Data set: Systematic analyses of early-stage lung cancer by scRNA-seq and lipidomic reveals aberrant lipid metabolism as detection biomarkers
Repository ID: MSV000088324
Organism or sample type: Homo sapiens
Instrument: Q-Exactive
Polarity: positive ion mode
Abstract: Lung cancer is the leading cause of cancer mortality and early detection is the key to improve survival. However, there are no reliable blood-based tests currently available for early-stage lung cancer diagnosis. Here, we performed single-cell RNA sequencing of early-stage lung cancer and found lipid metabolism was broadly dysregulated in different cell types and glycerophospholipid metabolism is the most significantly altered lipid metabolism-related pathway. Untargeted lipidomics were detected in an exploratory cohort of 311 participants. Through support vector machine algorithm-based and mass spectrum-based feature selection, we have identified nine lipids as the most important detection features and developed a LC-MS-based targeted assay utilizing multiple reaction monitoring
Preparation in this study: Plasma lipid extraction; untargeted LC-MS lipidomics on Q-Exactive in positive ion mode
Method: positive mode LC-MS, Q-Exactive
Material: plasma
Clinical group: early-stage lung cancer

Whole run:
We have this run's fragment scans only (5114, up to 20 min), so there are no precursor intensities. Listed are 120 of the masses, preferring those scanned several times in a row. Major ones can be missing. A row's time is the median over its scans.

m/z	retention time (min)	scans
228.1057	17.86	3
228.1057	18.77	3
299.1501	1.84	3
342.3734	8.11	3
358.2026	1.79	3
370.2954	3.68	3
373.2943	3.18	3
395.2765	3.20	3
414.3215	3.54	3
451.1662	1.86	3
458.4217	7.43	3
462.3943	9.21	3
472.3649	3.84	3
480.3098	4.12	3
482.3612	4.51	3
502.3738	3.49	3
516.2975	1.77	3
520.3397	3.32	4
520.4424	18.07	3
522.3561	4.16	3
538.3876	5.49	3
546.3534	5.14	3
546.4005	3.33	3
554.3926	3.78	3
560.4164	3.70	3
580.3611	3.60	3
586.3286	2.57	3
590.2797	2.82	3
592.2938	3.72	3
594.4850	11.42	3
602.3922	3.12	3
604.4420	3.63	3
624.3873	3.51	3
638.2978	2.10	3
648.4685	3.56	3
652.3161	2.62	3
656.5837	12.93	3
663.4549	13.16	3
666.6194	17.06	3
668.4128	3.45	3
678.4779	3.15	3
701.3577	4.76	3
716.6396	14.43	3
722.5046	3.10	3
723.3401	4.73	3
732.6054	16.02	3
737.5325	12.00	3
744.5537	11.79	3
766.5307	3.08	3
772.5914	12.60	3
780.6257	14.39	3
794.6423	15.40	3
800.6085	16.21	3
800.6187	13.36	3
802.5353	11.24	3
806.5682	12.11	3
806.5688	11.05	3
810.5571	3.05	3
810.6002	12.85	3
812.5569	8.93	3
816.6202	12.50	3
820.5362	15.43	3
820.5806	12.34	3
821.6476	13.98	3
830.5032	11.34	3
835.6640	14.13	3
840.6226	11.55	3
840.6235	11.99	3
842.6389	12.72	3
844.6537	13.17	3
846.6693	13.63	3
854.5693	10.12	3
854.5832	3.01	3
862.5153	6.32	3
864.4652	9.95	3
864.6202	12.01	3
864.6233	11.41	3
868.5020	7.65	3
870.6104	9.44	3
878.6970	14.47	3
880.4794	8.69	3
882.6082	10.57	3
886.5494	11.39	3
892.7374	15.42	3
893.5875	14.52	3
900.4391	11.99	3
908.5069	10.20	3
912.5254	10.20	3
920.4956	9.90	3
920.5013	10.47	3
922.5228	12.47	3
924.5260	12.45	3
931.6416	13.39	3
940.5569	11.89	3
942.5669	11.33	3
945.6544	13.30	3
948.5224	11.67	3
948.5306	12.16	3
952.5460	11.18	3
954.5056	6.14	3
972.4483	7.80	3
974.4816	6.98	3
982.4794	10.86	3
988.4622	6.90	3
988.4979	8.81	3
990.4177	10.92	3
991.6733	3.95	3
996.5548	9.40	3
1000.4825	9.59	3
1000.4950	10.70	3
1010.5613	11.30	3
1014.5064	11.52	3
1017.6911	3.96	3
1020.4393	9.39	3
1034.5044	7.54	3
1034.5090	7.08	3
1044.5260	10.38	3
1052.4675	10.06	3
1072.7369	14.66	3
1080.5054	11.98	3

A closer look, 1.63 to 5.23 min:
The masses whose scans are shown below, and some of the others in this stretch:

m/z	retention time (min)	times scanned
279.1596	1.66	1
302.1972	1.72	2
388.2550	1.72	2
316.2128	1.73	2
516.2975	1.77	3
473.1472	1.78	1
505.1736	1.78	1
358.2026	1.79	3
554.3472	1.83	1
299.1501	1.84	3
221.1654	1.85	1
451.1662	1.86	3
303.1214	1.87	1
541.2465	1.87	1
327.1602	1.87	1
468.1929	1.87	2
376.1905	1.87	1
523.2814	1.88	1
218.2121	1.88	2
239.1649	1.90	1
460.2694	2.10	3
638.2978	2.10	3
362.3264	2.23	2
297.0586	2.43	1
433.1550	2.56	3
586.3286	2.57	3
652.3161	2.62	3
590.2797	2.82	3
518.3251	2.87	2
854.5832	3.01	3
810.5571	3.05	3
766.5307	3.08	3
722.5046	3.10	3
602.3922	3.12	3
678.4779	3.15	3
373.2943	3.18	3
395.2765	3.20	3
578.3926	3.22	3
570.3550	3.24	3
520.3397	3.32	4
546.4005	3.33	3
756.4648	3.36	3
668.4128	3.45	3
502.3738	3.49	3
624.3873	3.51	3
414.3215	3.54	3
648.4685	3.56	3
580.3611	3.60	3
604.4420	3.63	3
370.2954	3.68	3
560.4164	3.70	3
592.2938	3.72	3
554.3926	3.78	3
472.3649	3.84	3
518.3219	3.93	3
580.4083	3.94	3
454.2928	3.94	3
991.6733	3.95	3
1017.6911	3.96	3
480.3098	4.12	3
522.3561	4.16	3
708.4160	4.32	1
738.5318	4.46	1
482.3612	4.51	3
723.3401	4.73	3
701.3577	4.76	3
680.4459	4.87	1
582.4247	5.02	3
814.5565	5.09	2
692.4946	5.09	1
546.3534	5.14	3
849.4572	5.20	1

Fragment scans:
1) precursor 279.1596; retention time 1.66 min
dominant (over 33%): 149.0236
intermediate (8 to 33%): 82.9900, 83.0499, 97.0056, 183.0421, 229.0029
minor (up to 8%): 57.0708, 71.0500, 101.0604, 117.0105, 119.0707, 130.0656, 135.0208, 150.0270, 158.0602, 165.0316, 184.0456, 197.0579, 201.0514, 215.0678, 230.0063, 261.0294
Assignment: C16H23O4+; most likely C16H22O4 as [M+H]+. No structure assigned. Estimated probability 0.90. Likely class: Benzene and substituted derivatives.
Structure candidates for C16H22O4 [M+H]+, most likely first:
Octyl hydrogen phthalate, CCCCCCCCOC(=O)c1ccccc1C(=O)O 10%
Diisobutyl phthalate, CC(C)COC(=O)c1ccccc1C(=O)OCC(C)C 6%
Dibutyl phthalate, CCCCOC(=O)c1ccccc1C(=O)OCCCC 5%
something else 79%

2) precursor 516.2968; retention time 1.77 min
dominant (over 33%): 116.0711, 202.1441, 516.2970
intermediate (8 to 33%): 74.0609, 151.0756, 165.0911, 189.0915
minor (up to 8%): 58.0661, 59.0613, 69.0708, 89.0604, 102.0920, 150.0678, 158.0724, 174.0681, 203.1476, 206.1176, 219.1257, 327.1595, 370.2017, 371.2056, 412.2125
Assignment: [M]+ of C29H42NO7, probably COc1ccc(CC2c3cc(OC)c(OC)cc3CC[N+]2(C)CCC(=O)OCCCCCO)cc1OC. Estimated probability 0.76.
Structure candidates for C29H42NO7 [M]+, most likely first:
COc1ccc(CC2c3cc(OC)c(OC)cc3CC[N+]2(C)CCC(=O)OCCCCCO)cc1OC 76%
something else 24%

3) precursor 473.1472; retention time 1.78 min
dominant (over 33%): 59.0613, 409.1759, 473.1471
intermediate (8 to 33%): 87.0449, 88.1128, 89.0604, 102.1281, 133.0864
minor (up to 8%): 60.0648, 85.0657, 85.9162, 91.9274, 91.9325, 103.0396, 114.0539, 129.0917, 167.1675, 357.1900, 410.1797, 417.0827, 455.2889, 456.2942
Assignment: By mass alone: 102.1281 C6H16N+, 89.0604 C4H9O2+, 88.1128 C5H14N+, 87.0449 C4H7O2+, 59.0613 C2H7N2+. Possible markers: 89.0604 (polyethylene glycol unit).

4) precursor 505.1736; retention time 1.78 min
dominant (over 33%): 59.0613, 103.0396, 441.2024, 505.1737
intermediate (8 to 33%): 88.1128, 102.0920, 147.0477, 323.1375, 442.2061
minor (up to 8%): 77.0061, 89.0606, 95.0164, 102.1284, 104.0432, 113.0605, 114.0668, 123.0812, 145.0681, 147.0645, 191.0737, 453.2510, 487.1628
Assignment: By mass alone: 103.0396 C4H7O3+, 102.1284 C6H16N+, 88.1128 C5H14N+, 59.0613 C2H7N2+.

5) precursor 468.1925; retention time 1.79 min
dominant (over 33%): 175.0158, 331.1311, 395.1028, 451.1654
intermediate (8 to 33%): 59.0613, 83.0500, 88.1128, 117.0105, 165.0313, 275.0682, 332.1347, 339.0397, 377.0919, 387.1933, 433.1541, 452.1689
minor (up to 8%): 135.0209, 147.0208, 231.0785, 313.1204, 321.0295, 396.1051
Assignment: By mass alone: 88.1128 C5H14N+, 59.0613 C2H7N2+. Tentative formulas, best first: C21H31N3O7P+ 0.15.

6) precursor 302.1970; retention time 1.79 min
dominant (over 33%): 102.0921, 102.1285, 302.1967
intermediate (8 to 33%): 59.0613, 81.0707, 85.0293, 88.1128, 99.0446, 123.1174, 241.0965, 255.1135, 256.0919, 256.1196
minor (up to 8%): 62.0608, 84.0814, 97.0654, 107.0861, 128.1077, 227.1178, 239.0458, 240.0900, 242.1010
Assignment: Best ion formula, uncertain: C15H28NO5+. Estimated probability 0.50.
Structure candidates for C15H27NO5 [M+H]+, most likely first:
CC1(C)CC(OC(=O)CCC(=O)O)CC(C)(C)N1CCO 10%
something else 90%

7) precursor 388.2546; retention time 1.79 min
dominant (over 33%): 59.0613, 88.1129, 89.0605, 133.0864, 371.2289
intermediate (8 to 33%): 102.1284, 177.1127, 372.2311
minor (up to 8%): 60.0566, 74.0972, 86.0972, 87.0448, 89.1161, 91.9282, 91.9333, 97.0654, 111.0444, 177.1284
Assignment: Mass differences fit NH3 to 371.2289. Composition C16H38NO9+; not identified further. Estimated probability 0.90.

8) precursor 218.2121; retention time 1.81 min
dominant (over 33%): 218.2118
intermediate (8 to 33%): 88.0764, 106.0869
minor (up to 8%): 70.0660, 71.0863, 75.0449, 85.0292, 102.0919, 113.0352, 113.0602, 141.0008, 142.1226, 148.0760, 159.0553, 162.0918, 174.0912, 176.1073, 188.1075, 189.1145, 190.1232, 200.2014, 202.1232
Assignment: Mass differences fit H2O to 200.2014. C12H28NO2+; most likely C12H27NO2 as [M+H]+. No structure assigned.

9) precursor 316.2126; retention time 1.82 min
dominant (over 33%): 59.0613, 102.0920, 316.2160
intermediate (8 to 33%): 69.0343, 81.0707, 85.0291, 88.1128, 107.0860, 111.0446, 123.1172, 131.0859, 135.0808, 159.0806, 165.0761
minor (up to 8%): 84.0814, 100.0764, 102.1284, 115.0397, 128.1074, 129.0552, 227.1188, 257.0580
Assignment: Best ion formula, uncertain: C16H30NO5+. A better scan would help confirm this. Estimated probability 0.73.

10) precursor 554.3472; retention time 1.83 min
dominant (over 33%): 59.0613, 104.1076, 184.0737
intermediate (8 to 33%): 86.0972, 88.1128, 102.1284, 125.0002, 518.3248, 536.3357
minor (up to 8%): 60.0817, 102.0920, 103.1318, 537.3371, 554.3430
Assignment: A weak lead: PC 18:0;O, C26H52NO9P, [M+H]+. Estimated probability 0.53.

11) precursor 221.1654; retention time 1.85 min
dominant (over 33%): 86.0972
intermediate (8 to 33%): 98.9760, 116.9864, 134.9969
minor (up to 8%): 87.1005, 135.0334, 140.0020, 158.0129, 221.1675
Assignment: [M+H]+ of C13H20N2O, probably prilocaine, CCCNC(C)C(=O)Nc1ccccc1C. Estimated probability 0.84.
Structure candidates for C13H20N2O [M+H]+, most likely first:
prilocaine, CCCNC(C)C(=O)Nc1ccccc1C 84%
2-(diethylamino)-N-(2-methylphenyl)acetamide, CCN(CC)CC(=O)Nc1ccccc1C 5%
something else 11%

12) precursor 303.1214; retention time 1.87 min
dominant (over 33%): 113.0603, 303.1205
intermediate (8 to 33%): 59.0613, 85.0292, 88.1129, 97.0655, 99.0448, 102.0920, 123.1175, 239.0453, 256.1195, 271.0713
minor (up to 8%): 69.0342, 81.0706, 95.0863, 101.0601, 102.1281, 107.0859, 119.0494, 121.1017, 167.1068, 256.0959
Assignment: By mass alone: 123.1175 C9H15+, 95.0863 C7H11+, 88.1129 C5H14N+, 85.0292 C4H5O2+, 59.0613 C2H7N2+.

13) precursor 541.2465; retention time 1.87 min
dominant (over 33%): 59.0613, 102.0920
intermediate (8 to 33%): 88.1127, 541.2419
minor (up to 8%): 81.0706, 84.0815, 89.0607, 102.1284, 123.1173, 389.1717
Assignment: By mass alone: 123.1173 C9H15+, 88.1127 C5H14N+, 59.0613 C2H7N2+.

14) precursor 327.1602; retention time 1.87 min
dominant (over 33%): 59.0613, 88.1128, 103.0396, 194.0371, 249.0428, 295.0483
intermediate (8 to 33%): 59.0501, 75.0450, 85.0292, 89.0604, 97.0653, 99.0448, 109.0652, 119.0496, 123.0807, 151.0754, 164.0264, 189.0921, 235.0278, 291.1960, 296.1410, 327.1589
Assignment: Best ion formula, uncertain: C20H23O4+. A better scan would help confirm this. Estimated probability 0.69.

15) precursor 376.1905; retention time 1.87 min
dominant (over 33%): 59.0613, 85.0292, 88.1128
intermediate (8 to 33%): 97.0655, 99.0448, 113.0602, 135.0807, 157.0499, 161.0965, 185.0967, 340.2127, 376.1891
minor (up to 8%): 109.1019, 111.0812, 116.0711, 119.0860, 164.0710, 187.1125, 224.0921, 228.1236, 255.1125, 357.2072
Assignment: By mass alone: 119.0860 C9H11+, 88.1128 C5H14N+, 85.0292 C4H5O2+, 59.0613 C2H7N2+. Tentative formulas, best first: C16H30N3O5S+ 0.13.

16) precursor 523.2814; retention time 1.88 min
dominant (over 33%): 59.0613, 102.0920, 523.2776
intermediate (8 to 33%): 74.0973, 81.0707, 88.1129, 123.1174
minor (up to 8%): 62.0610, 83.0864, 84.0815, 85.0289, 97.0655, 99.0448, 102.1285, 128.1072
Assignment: By mass alone: 123.1174 C9H15+, 88.1129 C5H14N+, 81.0707 C6H9+, 74.0973 C4H12N+, 59.0613 C2H7N2+. Tentative formulas, best first: C30H39N2O6+ 0.08.

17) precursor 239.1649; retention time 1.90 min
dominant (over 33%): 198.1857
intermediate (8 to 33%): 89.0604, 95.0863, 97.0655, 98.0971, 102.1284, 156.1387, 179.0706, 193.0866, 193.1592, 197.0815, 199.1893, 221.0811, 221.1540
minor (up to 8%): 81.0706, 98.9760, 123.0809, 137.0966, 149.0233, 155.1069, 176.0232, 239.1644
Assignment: Best ion formula, uncertain: C14H23O3+. Some main peaks are unassigned, so the spectrum may be mixed.

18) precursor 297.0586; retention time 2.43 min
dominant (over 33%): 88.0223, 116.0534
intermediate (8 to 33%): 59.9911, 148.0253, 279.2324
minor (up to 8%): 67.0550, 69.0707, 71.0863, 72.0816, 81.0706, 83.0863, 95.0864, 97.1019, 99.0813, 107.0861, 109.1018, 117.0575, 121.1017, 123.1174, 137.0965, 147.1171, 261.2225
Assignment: Level 3: C10H20N2S4 | [M+H]+ | Disulfiram or isomer | CCN(CC)C(=S)SSC(=S)N(CC)CC

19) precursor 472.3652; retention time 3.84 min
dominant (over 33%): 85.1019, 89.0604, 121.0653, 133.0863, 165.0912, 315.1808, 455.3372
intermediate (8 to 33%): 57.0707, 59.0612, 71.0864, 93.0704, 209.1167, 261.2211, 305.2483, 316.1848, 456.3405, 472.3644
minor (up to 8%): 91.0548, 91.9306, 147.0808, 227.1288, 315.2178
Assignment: C26H50NO6+; most likely C26H46O6 as [M+NH4]+. No structure assigned. Estimated probability 0.98. Likely class: Benzene and substituted derivatives.
Structure candidates for C26H46O6 [M+NH4]+, most likely first:
CCCCCCCC(C)(C)c1ccc(OCCOCCOCCOCCOCCO)cc1 (in silico) 7%
CCCCCCCCCCc1ccc(OCCOCCOCCOCCOCCO)cc1 (in silico) 6%
something else 87%

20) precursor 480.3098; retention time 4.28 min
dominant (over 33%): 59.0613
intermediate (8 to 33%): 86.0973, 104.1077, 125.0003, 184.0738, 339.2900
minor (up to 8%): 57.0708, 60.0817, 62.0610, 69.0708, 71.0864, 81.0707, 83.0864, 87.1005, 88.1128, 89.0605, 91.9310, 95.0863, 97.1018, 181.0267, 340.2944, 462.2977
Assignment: Mass differences fit C2H8NO4P to 339.2900. Composition C23H47NO7P+; not identified further.

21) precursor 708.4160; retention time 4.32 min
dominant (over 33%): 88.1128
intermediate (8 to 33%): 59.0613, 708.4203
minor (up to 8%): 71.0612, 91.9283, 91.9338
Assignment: By mass alone: 88.1128 C5H14N+, 71.0612 C3H7N2+, 59.0613 C2H7N2+.

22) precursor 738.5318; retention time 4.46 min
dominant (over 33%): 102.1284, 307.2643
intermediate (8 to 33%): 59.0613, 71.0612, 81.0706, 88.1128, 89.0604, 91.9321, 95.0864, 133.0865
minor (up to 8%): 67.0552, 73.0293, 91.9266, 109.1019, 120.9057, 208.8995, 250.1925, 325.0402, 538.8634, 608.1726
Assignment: Best ion formula, uncertain: C36H77NNaO12+. Another ion of the same compound would help confirm this. Estimated probability 0.60.

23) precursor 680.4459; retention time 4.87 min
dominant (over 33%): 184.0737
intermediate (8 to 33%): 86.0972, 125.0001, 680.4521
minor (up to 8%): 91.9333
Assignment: Composition C34H67NO10P+; not identified further. Estimated probability 0.99.

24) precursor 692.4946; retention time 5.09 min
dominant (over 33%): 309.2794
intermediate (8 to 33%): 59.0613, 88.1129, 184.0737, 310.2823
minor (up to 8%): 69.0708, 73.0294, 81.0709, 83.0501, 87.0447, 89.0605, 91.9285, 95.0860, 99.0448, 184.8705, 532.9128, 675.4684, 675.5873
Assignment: Composition C34H71NNaO11+; not identified further. Another ion of the same compound would help confirm this. Estimated probability 0.96.

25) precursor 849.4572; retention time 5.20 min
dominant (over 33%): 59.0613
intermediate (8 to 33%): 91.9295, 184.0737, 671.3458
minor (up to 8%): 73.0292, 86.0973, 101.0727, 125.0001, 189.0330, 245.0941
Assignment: By mass alone: 86.0973 C5H12N+, 59.0613 C2H7N2+.

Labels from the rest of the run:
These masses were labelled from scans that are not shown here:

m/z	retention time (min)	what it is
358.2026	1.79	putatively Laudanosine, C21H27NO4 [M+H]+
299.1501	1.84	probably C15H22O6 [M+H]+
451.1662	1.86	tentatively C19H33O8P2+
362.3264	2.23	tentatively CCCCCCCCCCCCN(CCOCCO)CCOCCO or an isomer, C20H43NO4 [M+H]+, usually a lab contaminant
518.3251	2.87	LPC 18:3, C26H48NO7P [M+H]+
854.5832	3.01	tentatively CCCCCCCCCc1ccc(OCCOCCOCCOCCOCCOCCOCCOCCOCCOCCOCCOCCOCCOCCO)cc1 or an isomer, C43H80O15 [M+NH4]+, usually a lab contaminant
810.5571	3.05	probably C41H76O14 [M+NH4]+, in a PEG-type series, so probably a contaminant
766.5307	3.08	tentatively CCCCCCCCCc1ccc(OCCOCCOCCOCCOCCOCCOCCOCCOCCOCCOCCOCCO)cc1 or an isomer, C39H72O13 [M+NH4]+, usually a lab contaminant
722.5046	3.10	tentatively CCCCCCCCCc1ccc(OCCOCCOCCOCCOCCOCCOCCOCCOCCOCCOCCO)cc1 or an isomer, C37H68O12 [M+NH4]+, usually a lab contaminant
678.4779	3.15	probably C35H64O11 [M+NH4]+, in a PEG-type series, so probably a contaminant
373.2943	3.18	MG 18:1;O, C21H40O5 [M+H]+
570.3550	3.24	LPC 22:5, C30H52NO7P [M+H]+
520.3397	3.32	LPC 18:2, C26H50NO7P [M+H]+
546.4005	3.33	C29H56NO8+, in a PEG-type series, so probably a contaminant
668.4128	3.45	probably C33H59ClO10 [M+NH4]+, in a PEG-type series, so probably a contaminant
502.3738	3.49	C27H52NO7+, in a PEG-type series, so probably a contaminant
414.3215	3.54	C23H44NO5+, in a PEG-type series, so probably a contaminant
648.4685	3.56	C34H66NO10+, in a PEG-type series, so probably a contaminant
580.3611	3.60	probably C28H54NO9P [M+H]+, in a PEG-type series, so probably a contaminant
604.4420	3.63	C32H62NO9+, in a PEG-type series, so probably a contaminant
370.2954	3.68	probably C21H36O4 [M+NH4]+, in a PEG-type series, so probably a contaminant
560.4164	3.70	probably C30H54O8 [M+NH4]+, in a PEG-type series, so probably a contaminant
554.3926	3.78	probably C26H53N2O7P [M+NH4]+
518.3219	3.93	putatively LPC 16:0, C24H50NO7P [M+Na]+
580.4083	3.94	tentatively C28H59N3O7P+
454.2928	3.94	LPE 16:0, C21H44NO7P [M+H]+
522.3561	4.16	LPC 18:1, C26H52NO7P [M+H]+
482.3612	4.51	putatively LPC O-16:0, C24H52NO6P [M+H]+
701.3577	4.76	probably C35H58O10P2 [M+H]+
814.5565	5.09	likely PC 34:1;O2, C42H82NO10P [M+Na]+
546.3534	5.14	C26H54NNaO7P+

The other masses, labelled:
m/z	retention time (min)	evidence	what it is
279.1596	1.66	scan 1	probably C16H22O4 [M+H]+
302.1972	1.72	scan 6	tentatively C15H28NO5+
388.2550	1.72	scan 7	C16H38NO9+
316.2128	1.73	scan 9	tentatively C16H30NO5+
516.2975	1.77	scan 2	likely COc1ccc(CC2c3cc(OC)c(OC)cc3CC[N+]2(C)CCC(=O)OCCCCCO)cc1OC, C29H42NO7 [M]+
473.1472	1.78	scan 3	unlabelled
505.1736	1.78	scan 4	unlabelled
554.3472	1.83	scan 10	tentatively PC 18:0;O, C26H52NO9P [M+H]+
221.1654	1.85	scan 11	likely prilocaine, C13H20N2O [M+H]+
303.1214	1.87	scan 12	unlabelled
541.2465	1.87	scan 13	unlabelled
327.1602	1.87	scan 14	tentatively C20H23O4+
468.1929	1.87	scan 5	unlabelled
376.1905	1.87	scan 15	unlabelled
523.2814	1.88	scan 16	unlabelled
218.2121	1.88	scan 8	probably C12H27NO2 [M+H]+
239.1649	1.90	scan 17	tentatively C14H23O3+ (the spectrum may be mixed)
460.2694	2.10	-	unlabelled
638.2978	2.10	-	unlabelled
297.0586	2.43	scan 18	tentatively Disulfiram or an isomer, C10H20N2S4 [M+H]+
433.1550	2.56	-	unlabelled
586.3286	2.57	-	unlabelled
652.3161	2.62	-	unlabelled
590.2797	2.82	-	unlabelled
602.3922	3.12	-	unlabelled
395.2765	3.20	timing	probably [M+Na]+ of the molecule that gives 373.2943 (MG 18:1;O)
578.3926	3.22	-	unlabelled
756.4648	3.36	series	probably a PEG-type polymer or detergent, one of a series 44.026 Da apart in neutral mass
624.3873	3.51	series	probably a PEG-type polymer or detergent, one of a series 44.026 Da apart in neutral mass
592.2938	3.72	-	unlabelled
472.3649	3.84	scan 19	probably C26H46O6 [M+NH4]+, in a PEG-type series, so probably a contaminant
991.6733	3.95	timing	probably [2M+H]+ of the molecule that gives 518.3219 (putatively LPC 16:0)
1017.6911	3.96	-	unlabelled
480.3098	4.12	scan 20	probably C23H47NO7P+
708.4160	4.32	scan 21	unlabelled
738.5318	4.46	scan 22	tentatively C36H77NNaO12+
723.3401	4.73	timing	probably [M+Na]+ of the molecule that gives 701.3577 (C35H58O10P2)
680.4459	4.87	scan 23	C34H67NO10P+
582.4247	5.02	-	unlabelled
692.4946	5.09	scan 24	probably C34H71NNaO11+
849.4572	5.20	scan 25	unlabelled

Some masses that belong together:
- At 3.18 min, 2 masses probably come from one molecule, MG 18:1;O (C21H40O5): 373.2943 [M+H]+ and 395.2765 [M+Na]+.
- At 3.93 min, 2 masses probably come from one molecule, putatively LPC 16:0 (C24H50NO7P): 518.3219 [M+Na]+ and 991.6733 [2M+H]+.
- At 4.76 min, 2 masses probably come from one molecule, C35H58O10P2: 701.3577 [M+H]+ and 723.3401 [M+Na]+.